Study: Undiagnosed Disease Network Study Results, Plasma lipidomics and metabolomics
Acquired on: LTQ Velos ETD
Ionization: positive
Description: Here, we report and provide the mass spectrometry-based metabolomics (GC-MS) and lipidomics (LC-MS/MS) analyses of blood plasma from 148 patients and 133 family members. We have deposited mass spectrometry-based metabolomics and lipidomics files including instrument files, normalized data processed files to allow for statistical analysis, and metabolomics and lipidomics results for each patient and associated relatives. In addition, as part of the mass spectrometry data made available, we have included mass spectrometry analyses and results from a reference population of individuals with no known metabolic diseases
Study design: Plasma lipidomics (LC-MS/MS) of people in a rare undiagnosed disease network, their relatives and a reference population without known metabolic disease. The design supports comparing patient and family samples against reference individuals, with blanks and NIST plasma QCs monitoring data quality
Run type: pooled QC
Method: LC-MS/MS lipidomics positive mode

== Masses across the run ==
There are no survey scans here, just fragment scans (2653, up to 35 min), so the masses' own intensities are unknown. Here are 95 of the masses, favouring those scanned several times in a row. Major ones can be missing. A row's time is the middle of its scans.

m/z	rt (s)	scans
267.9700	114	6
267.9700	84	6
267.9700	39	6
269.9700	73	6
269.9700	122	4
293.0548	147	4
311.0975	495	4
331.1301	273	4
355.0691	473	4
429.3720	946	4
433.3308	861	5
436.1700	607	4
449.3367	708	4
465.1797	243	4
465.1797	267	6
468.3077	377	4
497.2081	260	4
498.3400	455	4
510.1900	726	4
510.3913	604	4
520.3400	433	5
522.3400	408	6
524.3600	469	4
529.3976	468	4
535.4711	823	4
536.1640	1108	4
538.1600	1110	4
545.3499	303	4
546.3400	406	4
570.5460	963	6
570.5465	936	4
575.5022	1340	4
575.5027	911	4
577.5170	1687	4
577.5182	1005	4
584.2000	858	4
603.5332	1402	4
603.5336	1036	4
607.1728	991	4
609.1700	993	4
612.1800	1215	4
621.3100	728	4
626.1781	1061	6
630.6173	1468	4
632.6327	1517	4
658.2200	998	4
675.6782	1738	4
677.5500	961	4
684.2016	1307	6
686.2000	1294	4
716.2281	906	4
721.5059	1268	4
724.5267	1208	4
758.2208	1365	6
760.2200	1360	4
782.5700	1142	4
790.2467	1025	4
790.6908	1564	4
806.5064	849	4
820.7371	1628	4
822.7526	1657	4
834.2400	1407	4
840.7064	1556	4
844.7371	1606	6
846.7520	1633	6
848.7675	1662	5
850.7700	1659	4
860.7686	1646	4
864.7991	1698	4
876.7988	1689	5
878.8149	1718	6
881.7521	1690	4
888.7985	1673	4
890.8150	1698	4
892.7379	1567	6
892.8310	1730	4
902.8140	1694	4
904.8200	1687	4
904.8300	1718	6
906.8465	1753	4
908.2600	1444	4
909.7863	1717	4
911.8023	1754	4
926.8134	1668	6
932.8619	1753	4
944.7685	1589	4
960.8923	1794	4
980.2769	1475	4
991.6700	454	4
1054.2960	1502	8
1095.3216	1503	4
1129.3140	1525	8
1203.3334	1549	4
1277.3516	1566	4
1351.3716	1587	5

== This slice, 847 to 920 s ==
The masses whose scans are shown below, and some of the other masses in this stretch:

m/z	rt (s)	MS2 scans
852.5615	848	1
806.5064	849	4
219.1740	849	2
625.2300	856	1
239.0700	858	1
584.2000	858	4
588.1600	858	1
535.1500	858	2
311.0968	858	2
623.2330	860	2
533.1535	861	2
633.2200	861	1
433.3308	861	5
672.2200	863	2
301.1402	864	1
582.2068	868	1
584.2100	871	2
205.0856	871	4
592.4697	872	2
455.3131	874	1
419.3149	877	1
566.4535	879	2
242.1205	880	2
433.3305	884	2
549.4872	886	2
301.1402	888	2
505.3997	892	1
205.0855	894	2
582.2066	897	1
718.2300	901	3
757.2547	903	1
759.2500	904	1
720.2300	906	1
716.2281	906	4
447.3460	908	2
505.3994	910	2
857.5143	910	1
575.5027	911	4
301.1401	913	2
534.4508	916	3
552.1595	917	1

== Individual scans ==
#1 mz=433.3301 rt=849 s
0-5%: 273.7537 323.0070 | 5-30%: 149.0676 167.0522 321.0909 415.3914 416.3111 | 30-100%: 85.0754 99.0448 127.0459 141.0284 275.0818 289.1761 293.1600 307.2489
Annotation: Best ion formula, uncertain: C27H45O4+. Some main peaks are unassigned, so the spectrum may be mixed.

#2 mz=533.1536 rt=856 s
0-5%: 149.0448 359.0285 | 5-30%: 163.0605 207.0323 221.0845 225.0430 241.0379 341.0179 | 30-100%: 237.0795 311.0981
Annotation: Ranked ion formulas (unconfirmed): C20H29N4O11S+ 0.24.

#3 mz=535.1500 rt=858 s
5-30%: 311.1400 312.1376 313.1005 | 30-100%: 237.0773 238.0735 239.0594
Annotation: Ranked ion formulas (unconfirmed): C28H24FN2O8+ 0.09.

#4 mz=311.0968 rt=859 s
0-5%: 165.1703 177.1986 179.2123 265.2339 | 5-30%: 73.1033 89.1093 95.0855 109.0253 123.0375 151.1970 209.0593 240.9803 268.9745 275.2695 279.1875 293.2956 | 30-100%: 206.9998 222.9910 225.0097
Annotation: Reads as siloxane background ion. A better scan would help confirm this. (p = 0.93)

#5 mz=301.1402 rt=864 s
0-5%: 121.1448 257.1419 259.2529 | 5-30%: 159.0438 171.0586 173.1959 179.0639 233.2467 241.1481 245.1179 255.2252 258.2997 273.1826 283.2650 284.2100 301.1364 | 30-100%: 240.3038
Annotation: The ion is C16H22NaO4+. This ion alone may not settle the call.

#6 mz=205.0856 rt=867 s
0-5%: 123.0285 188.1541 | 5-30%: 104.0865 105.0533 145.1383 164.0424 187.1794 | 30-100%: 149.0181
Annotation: The ion is C12H13O3+. A better scan would help confirm this. Some main peaks are unassigned, so the spectrum may be mixed.

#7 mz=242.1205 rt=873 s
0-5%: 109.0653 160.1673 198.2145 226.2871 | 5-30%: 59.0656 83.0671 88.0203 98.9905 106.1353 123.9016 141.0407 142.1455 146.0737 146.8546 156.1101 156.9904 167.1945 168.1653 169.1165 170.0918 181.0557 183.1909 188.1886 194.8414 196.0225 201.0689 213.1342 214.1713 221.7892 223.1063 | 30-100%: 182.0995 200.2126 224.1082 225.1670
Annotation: Best ion formula, uncertain: C12H20NO2S+. Some main peaks are unassigned, so the spectrum may be mixed.

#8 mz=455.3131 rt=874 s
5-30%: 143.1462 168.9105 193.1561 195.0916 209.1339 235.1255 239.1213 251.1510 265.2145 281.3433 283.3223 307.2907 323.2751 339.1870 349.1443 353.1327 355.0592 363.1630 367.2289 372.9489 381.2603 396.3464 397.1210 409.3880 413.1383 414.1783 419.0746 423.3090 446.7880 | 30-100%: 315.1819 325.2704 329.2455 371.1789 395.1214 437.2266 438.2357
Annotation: Best ion formula, uncertain: C27H44NaO4+. This ion alone may not settle the call.

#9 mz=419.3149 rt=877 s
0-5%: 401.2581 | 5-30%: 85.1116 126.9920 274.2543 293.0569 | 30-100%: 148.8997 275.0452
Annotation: The ion is C26H43O4+. A better scan would help confirm this. Some main peaks are unassigned, so the spectrum may be mixed.

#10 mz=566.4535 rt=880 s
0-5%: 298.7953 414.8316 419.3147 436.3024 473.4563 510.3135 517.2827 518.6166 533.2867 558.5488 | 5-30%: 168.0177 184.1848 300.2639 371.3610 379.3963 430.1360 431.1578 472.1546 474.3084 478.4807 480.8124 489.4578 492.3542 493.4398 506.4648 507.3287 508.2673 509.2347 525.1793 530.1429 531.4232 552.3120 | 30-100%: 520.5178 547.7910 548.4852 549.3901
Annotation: The ion is C30H65NO6P+. A better scan would help confirm this. Some main peaks are unassigned, so the spectrum may be mixed.

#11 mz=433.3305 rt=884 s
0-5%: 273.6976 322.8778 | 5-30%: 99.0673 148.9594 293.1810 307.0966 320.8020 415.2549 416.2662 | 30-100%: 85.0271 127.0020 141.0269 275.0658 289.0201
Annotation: Best ion formula, uncertain: C27H45O4+. A better scan would help confirm this. Some main peaks are unassigned, so the spectrum may be mixed.

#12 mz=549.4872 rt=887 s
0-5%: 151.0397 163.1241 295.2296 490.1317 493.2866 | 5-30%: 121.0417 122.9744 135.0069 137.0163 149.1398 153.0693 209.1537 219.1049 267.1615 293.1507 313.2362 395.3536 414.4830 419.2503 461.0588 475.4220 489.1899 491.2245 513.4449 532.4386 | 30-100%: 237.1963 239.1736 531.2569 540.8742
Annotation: The ion is C35H65O4+. A better scan would help confirm this. Some main peaks are unassigned, so the spectrum may be mixed.

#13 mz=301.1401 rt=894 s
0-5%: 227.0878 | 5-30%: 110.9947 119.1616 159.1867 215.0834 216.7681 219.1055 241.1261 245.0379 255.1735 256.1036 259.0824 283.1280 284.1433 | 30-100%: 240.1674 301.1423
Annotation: Best ion formula, uncertain: C16H22NaO4+. A better scan would help confirm this. Some main peaks are unassigned, so the spectrum may be mixed.

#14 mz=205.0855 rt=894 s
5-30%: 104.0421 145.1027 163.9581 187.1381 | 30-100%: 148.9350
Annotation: The ion is C12H13O3+. A better scan would help confirm this. Some main peaks are unassigned, so the spectrum may be mixed.

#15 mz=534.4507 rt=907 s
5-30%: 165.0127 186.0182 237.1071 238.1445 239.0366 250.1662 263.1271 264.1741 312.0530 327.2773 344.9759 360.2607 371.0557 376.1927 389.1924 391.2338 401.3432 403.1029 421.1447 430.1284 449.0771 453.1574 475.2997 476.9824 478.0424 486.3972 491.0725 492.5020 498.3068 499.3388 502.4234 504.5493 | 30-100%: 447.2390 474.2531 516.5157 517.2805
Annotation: Best ion formula, uncertain: C33H60NO4+. Some main peaks are unassigned, so the spectrum may be mixed.

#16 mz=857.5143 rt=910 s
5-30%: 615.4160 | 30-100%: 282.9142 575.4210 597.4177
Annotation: The ion is C43H79NaO13P+. A better scan would help confirm this.

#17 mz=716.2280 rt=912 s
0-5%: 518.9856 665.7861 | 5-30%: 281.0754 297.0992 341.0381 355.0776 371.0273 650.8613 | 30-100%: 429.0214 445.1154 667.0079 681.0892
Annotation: Reads as siloxane background ion. A better scan would help confirm this. (p = 0.93)

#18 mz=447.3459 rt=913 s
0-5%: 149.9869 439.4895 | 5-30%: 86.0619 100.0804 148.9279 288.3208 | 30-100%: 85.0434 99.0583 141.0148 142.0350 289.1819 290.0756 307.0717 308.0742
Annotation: Best ion formula, uncertain: C28H47O4+. A better scan would help confirm this. Some main peaks are unassigned, so the spectrum may be mixed.

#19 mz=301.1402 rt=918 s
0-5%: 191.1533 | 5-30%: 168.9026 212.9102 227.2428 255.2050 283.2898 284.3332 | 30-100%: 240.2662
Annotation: The ion is C16H22NaO4+. This ion alone may not settle the call. Some main peaks are unassigned, so the spectrum may be mixed.

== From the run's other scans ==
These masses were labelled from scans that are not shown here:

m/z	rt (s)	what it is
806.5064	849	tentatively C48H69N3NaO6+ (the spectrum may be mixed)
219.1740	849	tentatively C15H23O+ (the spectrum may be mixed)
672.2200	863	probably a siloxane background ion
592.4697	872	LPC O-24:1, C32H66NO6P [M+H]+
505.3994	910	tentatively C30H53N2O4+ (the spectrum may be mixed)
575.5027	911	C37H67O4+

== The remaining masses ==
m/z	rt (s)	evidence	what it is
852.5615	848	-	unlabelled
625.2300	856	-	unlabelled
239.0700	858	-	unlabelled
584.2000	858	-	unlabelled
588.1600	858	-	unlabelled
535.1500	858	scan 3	unlabelled
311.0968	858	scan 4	probably a siloxane background ion
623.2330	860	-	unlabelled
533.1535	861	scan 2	unlabelled
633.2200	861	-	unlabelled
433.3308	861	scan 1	tentatively C27H45O4+ (the spectrum may be mixed)
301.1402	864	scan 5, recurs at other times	probably C16H22NaO4+ (perhaps background, or a peak's tail)
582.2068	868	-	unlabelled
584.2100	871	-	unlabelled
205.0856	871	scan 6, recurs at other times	probably C12H13O3+ (the spectrum may be mixed) (perhaps background, or a peak's tail)
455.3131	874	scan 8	tentatively C27H44NaO4+
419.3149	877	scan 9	probably C26H43O4+ (the spectrum may be mixed)
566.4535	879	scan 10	probably C30H65NO6P+ (the spectrum may be mixed)
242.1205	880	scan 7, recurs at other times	tentatively C12H20NO2S+ (the spectrum may be mixed) (perhaps background, or a peak's tail)
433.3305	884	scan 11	tentatively C27H45O4+ (the spectrum may be mixed)
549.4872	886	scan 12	probably C35H65O4+ (the spectrum may be mixed)
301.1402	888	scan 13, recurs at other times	tentatively C16H22NaO4+ (the spectrum may be mixed) (perhaps background, or a peak's tail)
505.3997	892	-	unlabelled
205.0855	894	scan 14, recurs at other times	probably C12H13O3+ (the spectrum may be mixed) (perhaps background, or a peak's tail)
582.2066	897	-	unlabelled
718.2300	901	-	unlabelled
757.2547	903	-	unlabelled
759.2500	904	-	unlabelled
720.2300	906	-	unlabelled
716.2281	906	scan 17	probably a siloxane background ion
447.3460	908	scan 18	tentatively C28H47O4+ (the spectrum may be mixed)
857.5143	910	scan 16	probably C43H79NaO13P+
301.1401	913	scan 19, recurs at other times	probably C16H22NaO4+ (the spectrum may be mixed) (perhaps background, or a peak's tail)
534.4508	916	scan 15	tentatively C33H60NO4+ (the spectrum may be mixed)
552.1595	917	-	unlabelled